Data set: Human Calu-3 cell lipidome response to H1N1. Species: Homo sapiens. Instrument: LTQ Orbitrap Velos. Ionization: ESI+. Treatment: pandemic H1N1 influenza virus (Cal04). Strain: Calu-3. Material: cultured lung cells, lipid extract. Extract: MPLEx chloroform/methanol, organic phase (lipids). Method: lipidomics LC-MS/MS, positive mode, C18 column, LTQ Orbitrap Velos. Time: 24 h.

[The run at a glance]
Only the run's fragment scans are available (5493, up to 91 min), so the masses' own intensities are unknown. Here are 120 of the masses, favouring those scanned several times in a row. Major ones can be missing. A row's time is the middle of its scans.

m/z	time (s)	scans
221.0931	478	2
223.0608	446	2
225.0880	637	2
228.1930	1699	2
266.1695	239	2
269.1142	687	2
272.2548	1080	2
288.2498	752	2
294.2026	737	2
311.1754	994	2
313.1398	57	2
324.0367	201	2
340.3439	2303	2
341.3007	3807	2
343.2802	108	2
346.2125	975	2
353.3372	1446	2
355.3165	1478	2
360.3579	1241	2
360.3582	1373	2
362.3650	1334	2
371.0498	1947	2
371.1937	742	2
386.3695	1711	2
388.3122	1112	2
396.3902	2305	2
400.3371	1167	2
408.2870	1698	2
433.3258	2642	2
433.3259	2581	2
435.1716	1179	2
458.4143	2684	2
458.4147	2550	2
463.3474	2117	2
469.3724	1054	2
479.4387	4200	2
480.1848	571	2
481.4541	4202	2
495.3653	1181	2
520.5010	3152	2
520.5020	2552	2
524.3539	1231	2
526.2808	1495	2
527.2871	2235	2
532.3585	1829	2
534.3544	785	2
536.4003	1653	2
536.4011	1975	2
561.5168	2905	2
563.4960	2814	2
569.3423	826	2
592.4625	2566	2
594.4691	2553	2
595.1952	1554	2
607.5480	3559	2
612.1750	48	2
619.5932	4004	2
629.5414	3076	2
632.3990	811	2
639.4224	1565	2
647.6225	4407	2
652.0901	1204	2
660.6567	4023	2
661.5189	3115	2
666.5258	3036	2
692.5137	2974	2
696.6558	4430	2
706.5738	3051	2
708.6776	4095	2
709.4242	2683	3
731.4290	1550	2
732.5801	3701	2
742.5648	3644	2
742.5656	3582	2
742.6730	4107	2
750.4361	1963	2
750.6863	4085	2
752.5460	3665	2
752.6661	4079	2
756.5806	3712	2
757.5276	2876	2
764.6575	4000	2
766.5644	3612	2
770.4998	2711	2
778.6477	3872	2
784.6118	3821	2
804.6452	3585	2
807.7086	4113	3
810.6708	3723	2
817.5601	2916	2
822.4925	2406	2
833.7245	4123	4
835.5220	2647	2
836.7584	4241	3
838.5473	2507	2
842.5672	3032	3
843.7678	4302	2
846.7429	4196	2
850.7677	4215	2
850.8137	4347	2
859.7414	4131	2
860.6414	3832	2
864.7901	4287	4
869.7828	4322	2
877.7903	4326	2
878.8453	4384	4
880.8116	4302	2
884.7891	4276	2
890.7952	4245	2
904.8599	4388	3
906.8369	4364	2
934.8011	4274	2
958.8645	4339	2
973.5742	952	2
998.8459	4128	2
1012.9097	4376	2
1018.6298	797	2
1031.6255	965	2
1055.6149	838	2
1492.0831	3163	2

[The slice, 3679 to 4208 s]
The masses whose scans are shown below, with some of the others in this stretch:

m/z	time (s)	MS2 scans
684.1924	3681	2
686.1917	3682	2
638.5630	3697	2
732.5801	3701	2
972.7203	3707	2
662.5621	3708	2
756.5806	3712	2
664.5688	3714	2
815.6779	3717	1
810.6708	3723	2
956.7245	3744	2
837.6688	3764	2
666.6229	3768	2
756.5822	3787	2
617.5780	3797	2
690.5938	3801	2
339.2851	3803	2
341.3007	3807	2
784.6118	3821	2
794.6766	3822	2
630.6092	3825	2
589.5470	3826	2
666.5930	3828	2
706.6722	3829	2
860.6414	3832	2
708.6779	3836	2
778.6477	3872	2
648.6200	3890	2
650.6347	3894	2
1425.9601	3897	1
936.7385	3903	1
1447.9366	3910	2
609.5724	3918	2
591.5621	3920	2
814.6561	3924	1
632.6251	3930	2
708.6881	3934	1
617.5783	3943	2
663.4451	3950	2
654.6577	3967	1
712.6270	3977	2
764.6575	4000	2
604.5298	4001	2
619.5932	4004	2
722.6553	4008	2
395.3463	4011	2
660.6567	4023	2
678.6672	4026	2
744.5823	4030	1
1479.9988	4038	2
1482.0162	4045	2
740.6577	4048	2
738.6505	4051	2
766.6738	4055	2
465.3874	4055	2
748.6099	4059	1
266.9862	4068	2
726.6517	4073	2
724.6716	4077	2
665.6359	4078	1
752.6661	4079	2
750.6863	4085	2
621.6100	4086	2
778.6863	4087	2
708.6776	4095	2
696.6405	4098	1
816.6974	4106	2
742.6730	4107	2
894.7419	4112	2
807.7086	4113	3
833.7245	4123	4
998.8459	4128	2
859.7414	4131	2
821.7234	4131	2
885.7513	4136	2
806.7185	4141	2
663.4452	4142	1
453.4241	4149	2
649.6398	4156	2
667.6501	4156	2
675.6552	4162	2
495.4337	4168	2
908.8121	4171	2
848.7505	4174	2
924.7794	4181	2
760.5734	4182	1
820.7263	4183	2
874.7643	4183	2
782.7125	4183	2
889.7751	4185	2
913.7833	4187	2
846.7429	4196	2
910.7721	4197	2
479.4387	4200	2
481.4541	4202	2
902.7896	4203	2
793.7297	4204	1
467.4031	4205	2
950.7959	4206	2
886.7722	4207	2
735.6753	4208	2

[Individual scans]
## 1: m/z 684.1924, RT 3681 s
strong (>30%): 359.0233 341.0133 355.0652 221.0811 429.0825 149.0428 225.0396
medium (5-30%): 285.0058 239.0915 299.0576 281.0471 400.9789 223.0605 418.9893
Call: Reads as siloxane background ion.

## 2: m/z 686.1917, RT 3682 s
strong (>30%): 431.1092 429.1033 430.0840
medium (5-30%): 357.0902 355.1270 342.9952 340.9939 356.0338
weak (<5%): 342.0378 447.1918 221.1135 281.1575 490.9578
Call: Ion formula probably C29H36NO18+. A better scan would help confirm this.
Assigned peaks:
430.0840 C13H20NO15+
429.1033 C18H21O12+
355.1270 C16H21NO8+•

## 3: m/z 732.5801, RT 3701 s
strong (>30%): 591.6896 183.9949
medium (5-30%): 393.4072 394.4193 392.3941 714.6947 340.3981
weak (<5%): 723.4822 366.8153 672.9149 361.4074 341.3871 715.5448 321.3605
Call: Ion formula probably C41H81NO7P+. The selected precursor is its M+2 isotope peak.

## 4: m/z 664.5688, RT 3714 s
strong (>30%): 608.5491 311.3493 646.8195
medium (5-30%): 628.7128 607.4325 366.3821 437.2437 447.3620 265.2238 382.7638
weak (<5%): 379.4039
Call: Ion formula probably C41H76NO5+. The selected precursor is its M+2 isotope peak.

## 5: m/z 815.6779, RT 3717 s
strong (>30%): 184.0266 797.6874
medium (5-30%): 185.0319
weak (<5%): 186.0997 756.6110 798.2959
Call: Ion formula probably C47H94N2O6P+. The selected precursor is its M+2 isotope peak.

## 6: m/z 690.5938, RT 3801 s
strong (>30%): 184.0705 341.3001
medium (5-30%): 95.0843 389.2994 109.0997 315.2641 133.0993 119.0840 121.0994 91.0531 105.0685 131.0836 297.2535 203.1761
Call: Reads as inorganic or metal-containing ion. A better scan would help confirm this.

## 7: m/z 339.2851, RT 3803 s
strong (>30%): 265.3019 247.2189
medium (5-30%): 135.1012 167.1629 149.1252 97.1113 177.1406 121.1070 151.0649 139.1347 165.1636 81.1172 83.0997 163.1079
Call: Small ions: 135.1012 C6H15O3+.

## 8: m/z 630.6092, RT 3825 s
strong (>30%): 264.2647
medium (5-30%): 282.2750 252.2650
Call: Reads as inorganic or metal-containing ion. A better scan would help confirm this.

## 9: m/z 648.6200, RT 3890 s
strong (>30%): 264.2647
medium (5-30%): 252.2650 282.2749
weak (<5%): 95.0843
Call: Reads as inorganic or metal-containing ion. A better scan would help confirm this.

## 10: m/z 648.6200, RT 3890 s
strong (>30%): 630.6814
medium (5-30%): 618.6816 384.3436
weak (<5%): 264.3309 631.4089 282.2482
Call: Reads as inorganic or metal-containing ion. A better scan would help confirm this.

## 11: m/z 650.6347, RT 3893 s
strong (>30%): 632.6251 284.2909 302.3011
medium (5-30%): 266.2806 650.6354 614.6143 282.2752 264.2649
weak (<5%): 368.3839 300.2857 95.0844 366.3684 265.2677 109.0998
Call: Ion formula probably C42H82NO3+. The selected precursor is its M+2 isotope peak.

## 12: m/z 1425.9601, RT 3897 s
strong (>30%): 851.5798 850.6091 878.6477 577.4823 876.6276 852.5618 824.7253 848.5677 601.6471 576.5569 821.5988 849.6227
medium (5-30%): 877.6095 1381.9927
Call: Ion formula probably C77H142NaO17P2+. The selected precursor is its M+2 isotope peak.

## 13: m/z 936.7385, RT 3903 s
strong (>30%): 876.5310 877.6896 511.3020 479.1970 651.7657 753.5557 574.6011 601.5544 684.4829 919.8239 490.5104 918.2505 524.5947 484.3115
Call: Ion formula probably C55H103NO8P+. A better scan would help confirm this.

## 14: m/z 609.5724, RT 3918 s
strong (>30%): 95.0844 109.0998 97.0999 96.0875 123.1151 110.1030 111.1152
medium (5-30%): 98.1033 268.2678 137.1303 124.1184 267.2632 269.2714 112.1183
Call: Ion formula probably C39H75O4+. The selected precursor is its M+2 isotope peak.

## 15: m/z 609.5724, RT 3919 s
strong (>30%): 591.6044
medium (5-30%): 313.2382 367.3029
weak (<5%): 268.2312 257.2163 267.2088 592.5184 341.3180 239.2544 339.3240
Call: Ion formula probably C39H75O4+. The selected precursor is its M+2 isotope peak.

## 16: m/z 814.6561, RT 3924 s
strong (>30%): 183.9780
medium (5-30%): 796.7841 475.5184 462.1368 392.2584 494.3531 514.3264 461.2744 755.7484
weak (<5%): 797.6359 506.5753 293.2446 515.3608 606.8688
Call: Ion formula probably C47H91NO7P+. The selected precursor is its M+2 isotope peak.

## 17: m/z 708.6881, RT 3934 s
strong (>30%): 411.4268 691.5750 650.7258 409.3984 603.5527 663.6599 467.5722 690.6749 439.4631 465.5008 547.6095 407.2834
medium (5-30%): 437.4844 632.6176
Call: Ion formula probably C45H90NO4+.

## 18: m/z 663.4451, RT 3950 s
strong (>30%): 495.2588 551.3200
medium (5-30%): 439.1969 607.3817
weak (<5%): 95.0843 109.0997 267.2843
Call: Tentative formulas, best first: C38H63O9+, score 0.29. Neutral losses: C4H8 to 607.3817.

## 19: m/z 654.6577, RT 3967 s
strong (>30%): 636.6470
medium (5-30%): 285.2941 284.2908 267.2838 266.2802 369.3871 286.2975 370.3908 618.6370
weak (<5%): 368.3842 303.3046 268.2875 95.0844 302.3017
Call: Tentative formulas, best first: C45H84NO+, score 0.26. Neutral losses: H2O to 636.6470.

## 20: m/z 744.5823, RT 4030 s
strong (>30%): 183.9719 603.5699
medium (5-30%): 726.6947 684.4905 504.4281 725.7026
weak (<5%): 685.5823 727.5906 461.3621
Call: Tentative formulas, best first: C42H84NO5P2+, score 0.11.

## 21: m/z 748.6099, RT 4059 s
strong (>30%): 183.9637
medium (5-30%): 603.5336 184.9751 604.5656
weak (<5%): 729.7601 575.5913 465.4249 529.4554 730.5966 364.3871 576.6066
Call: Ion formula probably C45H82NO7+.
Assigned peaks:
604.5656 C39H74NO3+
603.5336 C39H71O4+

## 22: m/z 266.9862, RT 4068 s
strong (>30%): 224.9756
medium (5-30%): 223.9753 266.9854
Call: Reads as inorganic or metal-containing ion.

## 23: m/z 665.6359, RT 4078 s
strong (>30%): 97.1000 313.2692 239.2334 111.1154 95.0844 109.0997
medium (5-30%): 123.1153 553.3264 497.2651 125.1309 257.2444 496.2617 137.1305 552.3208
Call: Reads as inorganic or metal-containing ion. A better scan would help confirm this.

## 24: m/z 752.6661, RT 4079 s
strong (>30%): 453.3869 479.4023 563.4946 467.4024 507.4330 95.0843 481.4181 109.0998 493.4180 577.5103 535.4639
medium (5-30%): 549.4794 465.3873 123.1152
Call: Tentative formulas, best first: C46H91NO4P+, score 0.11.

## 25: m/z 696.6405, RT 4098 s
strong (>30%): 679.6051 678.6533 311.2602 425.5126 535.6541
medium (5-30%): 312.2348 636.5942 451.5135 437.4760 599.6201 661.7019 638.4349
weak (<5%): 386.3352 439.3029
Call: Reads as inorganic or metal-containing ion.

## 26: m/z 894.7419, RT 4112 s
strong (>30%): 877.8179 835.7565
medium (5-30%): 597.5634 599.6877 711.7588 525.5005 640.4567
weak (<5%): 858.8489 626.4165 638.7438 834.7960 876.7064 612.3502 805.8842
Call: Ion formula probably C57H98NO6+. The selected precursor is its M+2 isotope peak.

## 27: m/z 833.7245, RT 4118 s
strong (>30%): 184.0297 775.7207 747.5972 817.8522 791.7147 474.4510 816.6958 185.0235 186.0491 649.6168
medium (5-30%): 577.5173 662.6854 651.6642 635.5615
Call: Ion formula probably C46H98N4O6P+. Another ion of the same compound would help confirm this.

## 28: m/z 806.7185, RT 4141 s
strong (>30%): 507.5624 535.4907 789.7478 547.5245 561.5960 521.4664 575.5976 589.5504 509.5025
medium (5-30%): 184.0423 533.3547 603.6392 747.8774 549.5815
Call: Ion formula probably C50H96NO6+. A better scan would help confirm this.

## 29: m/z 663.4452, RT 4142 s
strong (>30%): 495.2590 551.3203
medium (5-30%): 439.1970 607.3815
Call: Tentative formulas, best first: C38H63O9+, score 0.56. The first would be C38H62O9 as [M+H]+. If C38H63O9+: fragments: 607.3815 C34H55O9+, 551.3203 C30H47O9+, 495.2590 C26H39O9+, 439.1970 C22H31O9+.

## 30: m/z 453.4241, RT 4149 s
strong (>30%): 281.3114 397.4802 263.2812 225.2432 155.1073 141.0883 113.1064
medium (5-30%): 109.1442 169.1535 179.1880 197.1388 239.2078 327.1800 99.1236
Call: Small ions: 155.1073 C9H15O2+, 113.1064 C6H13N2+.

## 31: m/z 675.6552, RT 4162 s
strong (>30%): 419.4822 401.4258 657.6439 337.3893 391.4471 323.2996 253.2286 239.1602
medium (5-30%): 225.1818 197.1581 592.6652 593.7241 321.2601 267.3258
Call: Neutral losses: H2O to 657.6439.

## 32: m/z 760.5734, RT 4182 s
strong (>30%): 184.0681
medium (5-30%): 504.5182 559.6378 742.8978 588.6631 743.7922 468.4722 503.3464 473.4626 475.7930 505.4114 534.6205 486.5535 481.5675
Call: Ion formula probably C45H78NO8+.

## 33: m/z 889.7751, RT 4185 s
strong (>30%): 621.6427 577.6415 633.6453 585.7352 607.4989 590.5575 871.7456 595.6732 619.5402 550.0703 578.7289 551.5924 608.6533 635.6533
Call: Ion formula probably C51H106N2O7P+. A better scan would help confirm this.

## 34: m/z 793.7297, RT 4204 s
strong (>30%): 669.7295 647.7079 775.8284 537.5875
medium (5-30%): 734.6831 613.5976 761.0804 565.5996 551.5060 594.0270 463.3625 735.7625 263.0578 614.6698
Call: Ion formula probably C50H97O6+.

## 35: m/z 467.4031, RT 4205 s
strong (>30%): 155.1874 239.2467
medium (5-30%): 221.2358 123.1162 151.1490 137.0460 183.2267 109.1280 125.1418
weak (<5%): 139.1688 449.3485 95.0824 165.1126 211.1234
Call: Small ions: 151.1490 C11H19+, 123.1162 C9H15+.

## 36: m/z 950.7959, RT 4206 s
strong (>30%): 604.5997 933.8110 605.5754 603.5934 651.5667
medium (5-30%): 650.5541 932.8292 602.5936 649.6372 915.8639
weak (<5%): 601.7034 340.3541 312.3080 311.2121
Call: Ion formula probably C57H109NO7P+. A better scan would help confirm this.
Assigned peaks:
651.5667 C37H80O6P+
604.5997 C40H78NO2+

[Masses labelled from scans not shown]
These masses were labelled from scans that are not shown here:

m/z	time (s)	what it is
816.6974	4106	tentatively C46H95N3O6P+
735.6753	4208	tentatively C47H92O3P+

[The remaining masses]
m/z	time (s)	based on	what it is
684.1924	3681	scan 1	probably a siloxane background ion
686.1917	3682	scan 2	tentatively C29H36NO18+
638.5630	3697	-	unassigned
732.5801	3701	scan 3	perhaps an isotope peak of C41H81NO7P+
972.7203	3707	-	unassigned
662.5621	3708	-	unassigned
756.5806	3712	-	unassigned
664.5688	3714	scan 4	perhaps an isotope peak of C41H76NO5+
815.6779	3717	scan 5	perhaps an isotope peak of C47H94N2O6P+
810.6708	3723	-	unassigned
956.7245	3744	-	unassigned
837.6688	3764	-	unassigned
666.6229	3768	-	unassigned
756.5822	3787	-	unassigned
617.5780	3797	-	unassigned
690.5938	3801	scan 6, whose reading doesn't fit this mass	unassigned
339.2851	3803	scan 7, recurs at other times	unassigned (perhaps background, or a peak's tail)
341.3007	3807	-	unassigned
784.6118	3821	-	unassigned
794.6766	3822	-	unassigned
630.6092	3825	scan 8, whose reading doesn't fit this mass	unassigned
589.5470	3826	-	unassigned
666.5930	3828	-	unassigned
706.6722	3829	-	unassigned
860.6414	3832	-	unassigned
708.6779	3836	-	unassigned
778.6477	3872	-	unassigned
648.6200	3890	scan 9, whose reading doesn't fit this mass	unassigned
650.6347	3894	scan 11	perhaps an isotope peak of C42H82NO3+
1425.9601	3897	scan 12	perhaps an isotope peak of C77H142NaO17P2+
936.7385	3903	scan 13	tentatively C55H103NO8P+
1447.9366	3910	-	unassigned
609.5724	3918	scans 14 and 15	perhaps an isotope peak of C39H75O4+
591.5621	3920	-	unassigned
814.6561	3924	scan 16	perhaps an isotope peak of C47H91NO7P+
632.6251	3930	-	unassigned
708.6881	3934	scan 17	tentatively C45H90NO4+
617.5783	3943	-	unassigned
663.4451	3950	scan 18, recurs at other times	unassigned (perhaps background, or a peak's tail)
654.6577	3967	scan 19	unassigned
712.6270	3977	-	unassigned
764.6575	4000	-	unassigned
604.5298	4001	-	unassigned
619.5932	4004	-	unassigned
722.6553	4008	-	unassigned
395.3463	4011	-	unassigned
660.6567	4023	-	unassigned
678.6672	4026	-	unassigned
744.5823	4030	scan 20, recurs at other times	unassigned (perhaps background, or a peak's tail)
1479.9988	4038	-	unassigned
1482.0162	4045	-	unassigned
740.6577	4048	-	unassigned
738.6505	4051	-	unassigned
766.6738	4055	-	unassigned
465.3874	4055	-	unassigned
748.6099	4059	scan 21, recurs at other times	tentatively C45H82NO7+ (perhaps background, or a peak's tail)
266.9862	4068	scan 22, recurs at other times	probably an inorganic or metal-containing ion (perhaps background, or a peak's tail)
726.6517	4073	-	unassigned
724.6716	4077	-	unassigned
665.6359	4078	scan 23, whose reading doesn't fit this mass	unassigned
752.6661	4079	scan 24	unassigned
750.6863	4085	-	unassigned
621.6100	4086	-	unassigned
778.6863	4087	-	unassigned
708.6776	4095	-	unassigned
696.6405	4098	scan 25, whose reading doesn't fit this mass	unassigned
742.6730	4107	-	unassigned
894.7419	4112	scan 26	perhaps an isotope peak of C57H98NO6+
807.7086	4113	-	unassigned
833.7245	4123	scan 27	tentatively C46H98N4O6P+
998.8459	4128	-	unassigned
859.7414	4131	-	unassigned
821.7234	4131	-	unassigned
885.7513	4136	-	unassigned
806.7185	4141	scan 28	tentatively C50H96NO6+
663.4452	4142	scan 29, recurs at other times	unassigned (perhaps background, or a peak's tail)
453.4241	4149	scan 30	unassigned
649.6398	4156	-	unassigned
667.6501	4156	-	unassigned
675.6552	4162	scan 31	unassigned
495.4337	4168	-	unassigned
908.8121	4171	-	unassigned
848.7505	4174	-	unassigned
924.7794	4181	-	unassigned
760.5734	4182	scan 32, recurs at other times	tentatively C45H78NO8+ (perhaps background, or a peak's tail)
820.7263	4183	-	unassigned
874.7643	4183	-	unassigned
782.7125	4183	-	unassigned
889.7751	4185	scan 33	tentatively C51H106N2O7P+
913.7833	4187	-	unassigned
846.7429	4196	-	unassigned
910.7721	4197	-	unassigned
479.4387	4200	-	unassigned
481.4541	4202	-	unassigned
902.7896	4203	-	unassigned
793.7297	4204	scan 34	tentatively C50H97O6+
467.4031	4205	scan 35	unassigned
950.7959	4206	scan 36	tentatively C57H109NO7P+
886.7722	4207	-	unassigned